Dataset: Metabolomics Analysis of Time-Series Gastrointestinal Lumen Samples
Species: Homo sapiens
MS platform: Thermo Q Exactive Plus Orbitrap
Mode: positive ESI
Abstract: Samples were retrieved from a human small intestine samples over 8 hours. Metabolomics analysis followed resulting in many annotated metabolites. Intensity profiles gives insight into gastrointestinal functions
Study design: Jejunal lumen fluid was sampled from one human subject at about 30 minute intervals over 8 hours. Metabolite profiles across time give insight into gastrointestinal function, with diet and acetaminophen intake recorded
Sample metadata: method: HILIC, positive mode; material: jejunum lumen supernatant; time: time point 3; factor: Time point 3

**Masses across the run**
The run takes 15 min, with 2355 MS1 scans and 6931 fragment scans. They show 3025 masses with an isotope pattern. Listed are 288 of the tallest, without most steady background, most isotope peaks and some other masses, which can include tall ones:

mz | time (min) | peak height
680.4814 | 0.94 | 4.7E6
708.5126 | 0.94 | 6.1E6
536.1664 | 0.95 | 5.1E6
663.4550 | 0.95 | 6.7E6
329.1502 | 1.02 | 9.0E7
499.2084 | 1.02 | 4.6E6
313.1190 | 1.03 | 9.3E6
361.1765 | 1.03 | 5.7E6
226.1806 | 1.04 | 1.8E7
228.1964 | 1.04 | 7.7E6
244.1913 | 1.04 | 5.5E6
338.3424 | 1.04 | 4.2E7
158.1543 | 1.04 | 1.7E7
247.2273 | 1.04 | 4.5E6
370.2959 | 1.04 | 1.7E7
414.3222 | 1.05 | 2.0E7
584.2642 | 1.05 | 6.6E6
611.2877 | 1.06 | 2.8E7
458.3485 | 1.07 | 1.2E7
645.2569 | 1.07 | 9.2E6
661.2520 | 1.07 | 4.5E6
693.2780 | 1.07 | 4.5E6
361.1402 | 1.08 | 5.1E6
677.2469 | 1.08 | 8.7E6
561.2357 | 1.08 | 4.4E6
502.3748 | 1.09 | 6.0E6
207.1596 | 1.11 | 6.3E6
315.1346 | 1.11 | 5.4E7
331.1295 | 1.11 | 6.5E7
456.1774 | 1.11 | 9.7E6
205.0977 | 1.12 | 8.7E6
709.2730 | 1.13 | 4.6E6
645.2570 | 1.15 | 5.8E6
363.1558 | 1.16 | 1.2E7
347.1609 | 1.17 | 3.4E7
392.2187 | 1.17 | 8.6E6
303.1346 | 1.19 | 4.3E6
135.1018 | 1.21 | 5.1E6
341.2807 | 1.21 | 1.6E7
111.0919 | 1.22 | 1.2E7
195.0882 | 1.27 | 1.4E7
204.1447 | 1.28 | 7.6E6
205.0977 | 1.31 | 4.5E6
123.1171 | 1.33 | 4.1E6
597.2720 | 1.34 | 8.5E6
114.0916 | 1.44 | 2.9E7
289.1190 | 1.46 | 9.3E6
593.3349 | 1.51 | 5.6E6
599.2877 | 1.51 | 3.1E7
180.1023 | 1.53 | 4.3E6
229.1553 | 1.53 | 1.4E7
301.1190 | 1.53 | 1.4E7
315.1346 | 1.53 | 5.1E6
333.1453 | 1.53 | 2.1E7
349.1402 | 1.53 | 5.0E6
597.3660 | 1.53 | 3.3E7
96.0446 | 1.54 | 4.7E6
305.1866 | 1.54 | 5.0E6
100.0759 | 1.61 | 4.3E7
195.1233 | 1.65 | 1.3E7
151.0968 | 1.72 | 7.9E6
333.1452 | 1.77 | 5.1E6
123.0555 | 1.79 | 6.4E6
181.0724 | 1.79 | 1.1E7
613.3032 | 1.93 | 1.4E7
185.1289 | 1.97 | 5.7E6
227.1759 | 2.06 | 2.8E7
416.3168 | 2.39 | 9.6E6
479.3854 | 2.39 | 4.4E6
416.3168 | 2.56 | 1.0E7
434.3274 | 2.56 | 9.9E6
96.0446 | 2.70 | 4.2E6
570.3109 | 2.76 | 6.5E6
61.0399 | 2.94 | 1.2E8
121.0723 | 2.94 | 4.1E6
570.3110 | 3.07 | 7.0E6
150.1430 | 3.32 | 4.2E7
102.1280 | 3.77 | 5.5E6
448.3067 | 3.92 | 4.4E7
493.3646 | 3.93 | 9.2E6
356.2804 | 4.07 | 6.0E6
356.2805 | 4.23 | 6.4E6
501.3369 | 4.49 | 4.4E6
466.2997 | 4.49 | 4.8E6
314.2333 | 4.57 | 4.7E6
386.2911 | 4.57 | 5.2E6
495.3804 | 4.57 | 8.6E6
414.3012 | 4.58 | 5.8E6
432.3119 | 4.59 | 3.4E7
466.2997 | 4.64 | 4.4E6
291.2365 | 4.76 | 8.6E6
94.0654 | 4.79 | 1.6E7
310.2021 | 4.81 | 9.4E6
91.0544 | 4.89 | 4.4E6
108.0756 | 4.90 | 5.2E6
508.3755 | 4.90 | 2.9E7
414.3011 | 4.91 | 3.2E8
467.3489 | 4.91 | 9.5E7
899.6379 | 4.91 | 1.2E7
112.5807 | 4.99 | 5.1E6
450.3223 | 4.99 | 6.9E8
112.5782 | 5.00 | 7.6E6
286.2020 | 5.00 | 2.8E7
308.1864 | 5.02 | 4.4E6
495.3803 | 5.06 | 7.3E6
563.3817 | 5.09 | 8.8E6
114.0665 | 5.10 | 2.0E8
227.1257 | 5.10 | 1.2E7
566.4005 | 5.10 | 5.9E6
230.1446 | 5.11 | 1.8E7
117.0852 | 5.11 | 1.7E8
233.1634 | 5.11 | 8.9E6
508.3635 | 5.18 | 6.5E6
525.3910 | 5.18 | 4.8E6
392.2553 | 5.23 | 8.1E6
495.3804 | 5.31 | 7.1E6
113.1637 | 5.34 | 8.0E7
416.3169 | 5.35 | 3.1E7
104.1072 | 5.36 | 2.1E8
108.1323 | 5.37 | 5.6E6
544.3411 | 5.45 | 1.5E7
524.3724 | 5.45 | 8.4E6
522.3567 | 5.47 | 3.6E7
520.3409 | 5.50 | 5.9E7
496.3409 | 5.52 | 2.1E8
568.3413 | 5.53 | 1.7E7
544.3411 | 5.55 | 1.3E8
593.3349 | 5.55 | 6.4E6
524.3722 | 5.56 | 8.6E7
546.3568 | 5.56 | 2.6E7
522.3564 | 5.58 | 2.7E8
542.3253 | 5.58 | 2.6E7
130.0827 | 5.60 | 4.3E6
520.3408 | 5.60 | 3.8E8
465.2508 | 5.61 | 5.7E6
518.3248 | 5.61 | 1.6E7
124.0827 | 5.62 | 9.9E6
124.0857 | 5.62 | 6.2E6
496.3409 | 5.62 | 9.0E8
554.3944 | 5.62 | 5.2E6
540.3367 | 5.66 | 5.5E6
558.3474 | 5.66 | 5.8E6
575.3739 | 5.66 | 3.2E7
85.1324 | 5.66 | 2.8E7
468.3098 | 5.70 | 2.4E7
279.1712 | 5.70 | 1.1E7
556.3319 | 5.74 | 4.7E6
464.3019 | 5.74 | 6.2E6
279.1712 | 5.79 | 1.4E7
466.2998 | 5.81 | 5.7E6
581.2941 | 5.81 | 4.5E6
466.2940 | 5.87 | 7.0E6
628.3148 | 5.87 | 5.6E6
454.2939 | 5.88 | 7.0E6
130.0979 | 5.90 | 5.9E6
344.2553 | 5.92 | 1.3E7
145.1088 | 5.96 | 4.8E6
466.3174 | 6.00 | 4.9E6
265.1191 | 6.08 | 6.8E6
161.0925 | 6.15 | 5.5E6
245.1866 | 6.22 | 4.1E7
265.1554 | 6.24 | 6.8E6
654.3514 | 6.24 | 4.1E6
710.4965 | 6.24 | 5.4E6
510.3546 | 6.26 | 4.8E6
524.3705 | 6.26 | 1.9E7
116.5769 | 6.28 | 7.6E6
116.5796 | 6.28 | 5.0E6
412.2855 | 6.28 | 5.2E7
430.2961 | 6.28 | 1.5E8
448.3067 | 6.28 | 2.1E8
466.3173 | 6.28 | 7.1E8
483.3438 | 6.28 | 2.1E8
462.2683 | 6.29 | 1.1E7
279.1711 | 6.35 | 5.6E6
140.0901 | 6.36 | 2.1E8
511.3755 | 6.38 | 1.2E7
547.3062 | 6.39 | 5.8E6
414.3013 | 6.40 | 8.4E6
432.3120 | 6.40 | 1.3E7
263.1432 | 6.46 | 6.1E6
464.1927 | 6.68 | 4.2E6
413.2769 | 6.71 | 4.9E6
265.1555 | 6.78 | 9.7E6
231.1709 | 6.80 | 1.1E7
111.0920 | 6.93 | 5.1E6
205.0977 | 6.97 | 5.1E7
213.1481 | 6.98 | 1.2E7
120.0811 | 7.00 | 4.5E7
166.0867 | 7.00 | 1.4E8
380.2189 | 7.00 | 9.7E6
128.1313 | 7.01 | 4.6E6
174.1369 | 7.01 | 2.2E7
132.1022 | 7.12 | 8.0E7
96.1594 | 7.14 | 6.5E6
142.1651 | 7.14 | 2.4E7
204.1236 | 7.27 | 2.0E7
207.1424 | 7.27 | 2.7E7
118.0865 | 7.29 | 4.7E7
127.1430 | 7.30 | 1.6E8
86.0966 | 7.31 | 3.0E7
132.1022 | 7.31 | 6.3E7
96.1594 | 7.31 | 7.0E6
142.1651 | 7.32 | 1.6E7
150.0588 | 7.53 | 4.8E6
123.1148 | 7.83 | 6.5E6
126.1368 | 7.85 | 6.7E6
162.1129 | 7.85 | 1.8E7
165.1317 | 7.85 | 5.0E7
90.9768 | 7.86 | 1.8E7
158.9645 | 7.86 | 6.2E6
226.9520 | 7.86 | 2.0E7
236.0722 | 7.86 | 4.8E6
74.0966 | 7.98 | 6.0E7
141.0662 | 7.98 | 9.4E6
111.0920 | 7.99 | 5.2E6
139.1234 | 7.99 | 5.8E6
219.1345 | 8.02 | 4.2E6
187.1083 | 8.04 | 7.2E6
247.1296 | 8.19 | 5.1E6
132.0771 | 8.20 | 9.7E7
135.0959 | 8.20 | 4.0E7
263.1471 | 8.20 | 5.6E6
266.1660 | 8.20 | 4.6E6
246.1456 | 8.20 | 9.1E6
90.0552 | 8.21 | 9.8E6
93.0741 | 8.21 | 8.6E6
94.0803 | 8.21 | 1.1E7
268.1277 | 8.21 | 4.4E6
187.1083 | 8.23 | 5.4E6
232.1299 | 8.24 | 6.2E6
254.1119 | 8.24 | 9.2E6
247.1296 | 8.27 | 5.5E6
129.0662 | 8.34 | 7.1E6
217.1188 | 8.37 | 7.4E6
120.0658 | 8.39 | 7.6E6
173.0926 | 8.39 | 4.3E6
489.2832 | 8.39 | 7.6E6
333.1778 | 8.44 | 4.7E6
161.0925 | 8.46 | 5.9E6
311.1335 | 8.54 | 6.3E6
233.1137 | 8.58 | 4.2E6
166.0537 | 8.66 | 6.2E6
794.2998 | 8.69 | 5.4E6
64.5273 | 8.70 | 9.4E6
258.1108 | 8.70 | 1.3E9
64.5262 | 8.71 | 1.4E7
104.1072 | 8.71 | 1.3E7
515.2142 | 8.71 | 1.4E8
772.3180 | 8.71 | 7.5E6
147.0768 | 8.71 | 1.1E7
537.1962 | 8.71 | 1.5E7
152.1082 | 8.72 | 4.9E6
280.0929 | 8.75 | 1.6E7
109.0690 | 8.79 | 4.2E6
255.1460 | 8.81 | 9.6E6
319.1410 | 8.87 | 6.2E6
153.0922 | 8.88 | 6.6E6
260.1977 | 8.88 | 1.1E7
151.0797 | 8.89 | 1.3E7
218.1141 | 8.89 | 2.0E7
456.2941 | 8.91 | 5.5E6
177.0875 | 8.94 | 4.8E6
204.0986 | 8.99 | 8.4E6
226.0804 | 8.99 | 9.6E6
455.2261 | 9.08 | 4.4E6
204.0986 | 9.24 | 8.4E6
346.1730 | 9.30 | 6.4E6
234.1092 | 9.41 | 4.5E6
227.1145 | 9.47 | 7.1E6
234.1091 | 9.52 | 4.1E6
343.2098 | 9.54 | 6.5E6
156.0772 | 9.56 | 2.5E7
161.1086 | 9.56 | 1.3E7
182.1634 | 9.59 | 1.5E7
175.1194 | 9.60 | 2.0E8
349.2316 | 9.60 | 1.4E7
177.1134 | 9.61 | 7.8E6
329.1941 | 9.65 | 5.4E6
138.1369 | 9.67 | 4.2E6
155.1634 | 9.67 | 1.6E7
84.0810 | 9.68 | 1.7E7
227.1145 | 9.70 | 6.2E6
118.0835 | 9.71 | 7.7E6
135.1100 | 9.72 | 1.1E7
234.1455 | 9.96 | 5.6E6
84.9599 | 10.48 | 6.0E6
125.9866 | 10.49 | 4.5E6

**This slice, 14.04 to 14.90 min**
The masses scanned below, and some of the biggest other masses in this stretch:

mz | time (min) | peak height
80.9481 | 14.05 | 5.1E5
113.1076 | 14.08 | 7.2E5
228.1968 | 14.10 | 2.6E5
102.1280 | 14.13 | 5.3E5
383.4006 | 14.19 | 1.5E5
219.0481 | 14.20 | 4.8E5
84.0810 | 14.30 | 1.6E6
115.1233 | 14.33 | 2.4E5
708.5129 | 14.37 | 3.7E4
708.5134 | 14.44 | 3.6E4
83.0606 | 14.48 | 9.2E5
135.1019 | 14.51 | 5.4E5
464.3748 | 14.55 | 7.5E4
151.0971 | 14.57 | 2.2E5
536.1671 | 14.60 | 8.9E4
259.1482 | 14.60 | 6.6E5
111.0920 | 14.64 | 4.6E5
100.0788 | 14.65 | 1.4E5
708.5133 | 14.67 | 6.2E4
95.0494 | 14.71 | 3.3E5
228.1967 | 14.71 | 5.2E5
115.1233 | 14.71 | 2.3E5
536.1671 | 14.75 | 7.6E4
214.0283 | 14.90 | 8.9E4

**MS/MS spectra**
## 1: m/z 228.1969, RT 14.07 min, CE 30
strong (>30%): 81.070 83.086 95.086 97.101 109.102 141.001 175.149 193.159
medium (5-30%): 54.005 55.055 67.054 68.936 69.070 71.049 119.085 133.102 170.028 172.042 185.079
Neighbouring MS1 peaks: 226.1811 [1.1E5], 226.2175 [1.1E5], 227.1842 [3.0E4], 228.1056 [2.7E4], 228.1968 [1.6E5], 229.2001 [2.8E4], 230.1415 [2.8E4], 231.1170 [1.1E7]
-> Ion formula C13H26NO2+; adduct and structure open. Confidence 1.00.

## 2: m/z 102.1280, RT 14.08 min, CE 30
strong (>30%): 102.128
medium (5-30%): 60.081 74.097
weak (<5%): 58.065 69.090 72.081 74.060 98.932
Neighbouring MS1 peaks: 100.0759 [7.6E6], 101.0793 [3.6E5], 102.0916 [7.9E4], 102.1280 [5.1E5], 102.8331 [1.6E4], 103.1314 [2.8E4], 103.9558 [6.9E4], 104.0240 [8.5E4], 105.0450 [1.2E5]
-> Assigned product ions: 74.097 C4H12N+, 72.081 C4H10N+, 60.081 C3H10N+, 58.065 C3H8N+. Ion formula C6H16N+; adduct and structure open. Confidence 1.00.

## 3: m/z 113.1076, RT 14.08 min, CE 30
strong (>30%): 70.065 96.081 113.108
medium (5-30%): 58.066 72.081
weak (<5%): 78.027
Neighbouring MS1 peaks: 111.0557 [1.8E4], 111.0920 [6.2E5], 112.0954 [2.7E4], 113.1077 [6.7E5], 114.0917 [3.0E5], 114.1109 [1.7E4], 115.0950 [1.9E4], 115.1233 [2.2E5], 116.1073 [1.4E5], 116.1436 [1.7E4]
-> Fragment formulas: 96.081 C6H10N+, 72.081 C4H10N+, 70.065 C4H8N+, 58.066 C3H8N+. Likely formula C6H12N2 ([M+H]+, ion C6H13N2+). Confidence 0.96.

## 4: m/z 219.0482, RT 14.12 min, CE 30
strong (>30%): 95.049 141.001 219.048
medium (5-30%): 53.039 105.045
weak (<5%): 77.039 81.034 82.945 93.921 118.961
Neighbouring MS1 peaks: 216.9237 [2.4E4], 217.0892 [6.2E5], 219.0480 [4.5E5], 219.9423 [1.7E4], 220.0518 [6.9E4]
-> Peaks explained: 141.001 C6H5O2S+, 95.049 C6H7O+, 53.039 C4H5+. Likely formula C12H10O2S ([M+H]+, ion C12H11O2S+). Confidence 1.00.
Structure candidates for C12H10O2S [M+H]+, most likely first: Diphenylsulfone, O=S(=O)(c1ccccc1)c1ccccc1 0.47 | none of these 0.53

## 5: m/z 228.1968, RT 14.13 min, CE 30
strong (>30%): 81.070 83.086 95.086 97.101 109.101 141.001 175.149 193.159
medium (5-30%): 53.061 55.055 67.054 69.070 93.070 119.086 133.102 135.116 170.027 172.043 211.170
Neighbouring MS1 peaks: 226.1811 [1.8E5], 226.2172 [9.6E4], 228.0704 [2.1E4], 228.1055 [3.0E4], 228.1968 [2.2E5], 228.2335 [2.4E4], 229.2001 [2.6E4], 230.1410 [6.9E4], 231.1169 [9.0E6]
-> Ion formula C13H26NO2+; adduct and structure open. Confidence 1.00.

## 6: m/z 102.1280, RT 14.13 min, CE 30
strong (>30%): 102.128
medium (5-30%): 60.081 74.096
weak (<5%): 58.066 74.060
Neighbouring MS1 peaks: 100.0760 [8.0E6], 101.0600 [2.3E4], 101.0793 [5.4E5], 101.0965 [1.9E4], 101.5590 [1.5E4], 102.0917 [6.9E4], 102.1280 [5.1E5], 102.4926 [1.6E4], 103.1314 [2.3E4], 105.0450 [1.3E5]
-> Ion formula C6H16N+; adduct and structure open. Confidence 1.00.

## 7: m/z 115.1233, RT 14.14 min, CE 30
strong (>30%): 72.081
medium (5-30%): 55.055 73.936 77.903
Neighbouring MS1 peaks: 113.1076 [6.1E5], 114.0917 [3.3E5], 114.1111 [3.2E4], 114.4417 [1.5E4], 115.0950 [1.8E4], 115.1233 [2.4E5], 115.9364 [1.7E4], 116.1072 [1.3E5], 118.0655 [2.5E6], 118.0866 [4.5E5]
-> Ion formula C6H15N2+; adduct and structure open. Confidence 1.00.

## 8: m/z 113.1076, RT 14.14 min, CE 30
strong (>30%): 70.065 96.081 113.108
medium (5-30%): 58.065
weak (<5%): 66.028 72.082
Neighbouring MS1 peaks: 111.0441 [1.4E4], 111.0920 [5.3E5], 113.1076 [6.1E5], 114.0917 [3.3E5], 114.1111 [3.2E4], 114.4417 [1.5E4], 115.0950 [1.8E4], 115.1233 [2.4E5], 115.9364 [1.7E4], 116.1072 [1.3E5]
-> Fragment formulas: 96.081 C6H10N+, 70.065 C4H8N+, 58.065 C3H8N+. Likely formula C6H12N2 ([M+H]+, ion C6H13N2+). Confidence 0.96.

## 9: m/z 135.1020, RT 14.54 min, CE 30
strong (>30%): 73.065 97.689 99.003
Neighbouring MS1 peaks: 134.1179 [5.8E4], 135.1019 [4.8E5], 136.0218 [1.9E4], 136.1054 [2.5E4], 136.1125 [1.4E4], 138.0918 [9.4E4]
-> Ion formula C6H15O3+; adduct and structure open. This scan alone may not settle the call. Much of the strong signal is not assigned to this ion.

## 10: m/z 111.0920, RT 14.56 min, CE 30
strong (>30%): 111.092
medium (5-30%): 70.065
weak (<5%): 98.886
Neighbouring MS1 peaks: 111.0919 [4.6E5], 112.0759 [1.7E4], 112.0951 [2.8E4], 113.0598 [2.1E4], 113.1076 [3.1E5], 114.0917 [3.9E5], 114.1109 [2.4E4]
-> Ion formula C6H11N2+; adduct and structure open. This scan alone may not settle the call. Confidence 0.98.

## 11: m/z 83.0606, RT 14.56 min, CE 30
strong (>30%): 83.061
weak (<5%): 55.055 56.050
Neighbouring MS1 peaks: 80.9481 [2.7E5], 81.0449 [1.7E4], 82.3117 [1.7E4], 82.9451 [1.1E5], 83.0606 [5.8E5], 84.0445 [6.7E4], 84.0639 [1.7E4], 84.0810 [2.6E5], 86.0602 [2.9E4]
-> Likely formula C4H6N2 ([M+H]+, ion C4H7N2+). Confidence 0.93.
Structure candidates for C4H6N2 [M+H]+, most likely first: Fomepizole, Cc1cn[nH]c1 0.35 | 4-methylimidazole, Cc1cnc[nH]1 0.05 | N-methylpyrazole, Cn1cccn1 0.04 | 5-methyl-1H-pyrazole, Cc1ccn[nH]1 0.03 | 1-Methylimidazole, Cn1ccnc1 0.03 | none of these 0.50

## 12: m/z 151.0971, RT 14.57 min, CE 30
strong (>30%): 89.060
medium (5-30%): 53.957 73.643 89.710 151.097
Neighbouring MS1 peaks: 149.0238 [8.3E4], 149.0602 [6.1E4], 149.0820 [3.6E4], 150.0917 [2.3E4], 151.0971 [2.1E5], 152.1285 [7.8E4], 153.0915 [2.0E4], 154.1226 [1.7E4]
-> Ion formula C6H15O4+; adduct and structure open. This scan alone may not settle the call. Confidence 0.98.
Structure candidates for C6H14O4 [M+H]+, most likely first: Triethylene glycol, OCCOCCOCCO 0.19 | none of these 0.81

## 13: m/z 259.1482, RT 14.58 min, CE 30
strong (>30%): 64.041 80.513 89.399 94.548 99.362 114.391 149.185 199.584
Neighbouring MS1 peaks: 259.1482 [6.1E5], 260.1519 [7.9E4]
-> Likely inorganic or metal-containing ion. This scan alone may not settle the call. Confidence 0.78.

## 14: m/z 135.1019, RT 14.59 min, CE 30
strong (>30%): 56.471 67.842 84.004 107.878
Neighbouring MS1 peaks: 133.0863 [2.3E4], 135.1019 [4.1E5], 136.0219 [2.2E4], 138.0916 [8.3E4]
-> Ion formula C6H15O3+; adduct and structure open. This scan alone may not settle the call. Much of the strong signal is not assigned to this ion.

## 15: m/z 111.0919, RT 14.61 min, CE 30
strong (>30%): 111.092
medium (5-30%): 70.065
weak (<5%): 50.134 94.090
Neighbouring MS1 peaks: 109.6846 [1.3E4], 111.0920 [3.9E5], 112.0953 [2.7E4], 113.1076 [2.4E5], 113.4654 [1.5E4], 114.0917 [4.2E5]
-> Ion formula C6H11N2+; adduct and structure open. This scan alone may not settle the call. Confidence 0.96.

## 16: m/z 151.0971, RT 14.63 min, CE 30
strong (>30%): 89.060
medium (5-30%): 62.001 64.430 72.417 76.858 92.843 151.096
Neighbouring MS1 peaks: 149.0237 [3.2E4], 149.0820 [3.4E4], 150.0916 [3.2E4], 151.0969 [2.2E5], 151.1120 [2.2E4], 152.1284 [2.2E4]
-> Likely formula C6H14O4 ([M+H]+, ion C6H15O4+). This scan alone may not settle the call. Confidence 0.71.
Structure candidates for C6H14O4 [M+H]+, most likely first: Triethylene glycol, OCCOCCOCCO 0.37 | none of these 0.63

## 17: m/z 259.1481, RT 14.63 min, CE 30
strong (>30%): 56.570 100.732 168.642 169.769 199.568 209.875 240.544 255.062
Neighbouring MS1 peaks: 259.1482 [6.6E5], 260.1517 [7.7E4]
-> Likely inorganic or metal-containing ion. This scan alone may not settle the call. Confidence 0.78.

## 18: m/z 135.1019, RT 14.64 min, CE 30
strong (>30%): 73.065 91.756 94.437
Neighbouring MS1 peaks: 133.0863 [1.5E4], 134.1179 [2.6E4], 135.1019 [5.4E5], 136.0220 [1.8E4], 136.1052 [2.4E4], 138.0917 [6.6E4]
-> Ion formula C6H15O3+; adduct and structure open. This scan alone may not settle the call. Much of the strong signal is not assigned to this ion.

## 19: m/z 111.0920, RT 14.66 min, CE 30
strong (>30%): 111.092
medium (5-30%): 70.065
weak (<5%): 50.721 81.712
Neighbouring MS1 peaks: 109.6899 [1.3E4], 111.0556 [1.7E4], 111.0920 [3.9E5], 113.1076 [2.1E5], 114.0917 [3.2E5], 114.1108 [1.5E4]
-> Ion formula C6H11N2+; adduct and structure open. This scan alone may not settle the call. Confidence 0.97.

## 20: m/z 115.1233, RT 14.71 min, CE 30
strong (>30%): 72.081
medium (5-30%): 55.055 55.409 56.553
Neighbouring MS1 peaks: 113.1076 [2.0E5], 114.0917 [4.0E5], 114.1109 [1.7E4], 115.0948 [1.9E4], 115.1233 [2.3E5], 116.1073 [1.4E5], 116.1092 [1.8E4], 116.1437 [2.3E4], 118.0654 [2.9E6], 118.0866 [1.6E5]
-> Assigned ions: 72.081 C4H10N+, 55.055 C4H7+. Likely formula C6H14N2 ([M+H]+, ion C6H15N2+). Confidence 0.73.

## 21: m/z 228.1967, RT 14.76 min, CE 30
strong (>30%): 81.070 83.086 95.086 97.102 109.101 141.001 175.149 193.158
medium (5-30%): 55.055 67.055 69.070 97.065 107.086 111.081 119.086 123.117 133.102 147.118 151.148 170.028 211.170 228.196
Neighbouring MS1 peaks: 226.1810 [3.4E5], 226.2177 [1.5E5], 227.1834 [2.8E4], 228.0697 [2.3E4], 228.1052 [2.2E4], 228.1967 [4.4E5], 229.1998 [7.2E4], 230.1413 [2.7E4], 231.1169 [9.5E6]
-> Fragment formulas: 175.149 C13H19+, 109.101 C8H13+, 95.086 C7H11+, 81.070 C6H9+. Ion formula C13H26NO2+; adduct and structure open. Confidence 1.00.

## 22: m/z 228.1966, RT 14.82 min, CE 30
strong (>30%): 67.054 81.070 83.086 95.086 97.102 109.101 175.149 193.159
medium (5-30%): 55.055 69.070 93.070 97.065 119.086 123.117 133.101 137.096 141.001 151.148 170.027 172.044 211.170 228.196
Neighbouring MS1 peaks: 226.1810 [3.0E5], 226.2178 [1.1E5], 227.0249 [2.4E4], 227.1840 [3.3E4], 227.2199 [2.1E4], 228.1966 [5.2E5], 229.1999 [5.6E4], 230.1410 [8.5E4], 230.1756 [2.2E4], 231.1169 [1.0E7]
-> Peaks explained: 193.159 C13H21O+, 175.149 C13H19+, 109.101 C8H13+, 95.086 C7H11+, 83.086 C6H11+, 81.070 C6H9+. Ion formula C13H26NO2+; adduct and structure open. Confidence 1.00.

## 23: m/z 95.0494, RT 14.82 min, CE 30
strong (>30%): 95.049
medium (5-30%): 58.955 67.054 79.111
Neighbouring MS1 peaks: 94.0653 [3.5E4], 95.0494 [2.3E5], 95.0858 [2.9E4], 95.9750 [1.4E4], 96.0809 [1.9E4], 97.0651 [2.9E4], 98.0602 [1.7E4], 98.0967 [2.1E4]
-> Best ion formula, uncertain: C6H7O+.

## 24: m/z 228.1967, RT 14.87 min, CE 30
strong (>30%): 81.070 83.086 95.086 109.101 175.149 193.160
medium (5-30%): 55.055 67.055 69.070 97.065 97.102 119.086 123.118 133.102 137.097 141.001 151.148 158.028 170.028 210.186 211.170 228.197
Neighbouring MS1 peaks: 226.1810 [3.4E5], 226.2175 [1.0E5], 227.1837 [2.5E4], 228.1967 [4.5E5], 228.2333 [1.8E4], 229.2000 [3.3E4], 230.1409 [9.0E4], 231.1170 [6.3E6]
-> Assigned product ions: 175.149 C13H19+, 109.101 C8H13+, 95.086 C7H11+, 83.086 C6H11+. Ion formula C13H26NO2+; adduct and structure open. Confidence 1.00.

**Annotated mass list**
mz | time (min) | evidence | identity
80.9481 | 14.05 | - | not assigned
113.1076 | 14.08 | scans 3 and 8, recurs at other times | probably C6H12N2 [M+H]+ (perhaps background, or a peak's tail)
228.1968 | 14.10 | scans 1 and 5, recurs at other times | C13H26NO2+ (perhaps background, or a peak's tail)
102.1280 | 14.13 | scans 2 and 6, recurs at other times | C6H16N+ (perhaps background, or a peak's tail)
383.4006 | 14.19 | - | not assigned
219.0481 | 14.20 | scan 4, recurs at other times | probably C12H10O2S [M+H]+ (perhaps background, or a peak's tail)
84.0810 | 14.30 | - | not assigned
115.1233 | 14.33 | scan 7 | C6H15N2+
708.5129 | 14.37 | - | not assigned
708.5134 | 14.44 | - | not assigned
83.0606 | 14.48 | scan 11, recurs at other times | probably C4H6N2 [M+H]+ (perhaps background, or a peak's tail)
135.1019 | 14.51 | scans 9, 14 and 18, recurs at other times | probably C6H15O3+ (the spectrum may be mixed) (perhaps background, or a peak's tail)
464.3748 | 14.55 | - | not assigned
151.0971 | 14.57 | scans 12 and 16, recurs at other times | probably C6H14O4 [M+H]+ (perhaps background, or a peak's tail)
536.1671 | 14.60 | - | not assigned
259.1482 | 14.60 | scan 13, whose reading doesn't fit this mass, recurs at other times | not assigned (perhaps background, or a peak's tail)
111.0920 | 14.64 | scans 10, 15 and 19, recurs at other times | probably C6H11N2+ (perhaps background, or a peak's tail)
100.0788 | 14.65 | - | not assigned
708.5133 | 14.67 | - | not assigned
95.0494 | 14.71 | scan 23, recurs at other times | tentatively C6H7O+ (perhaps background, or a peak's tail)
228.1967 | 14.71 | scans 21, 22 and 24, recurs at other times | C13H26NO2+ (perhaps background, or a peak's tail)
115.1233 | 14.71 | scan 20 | probably C6H14N2 [M+H]+
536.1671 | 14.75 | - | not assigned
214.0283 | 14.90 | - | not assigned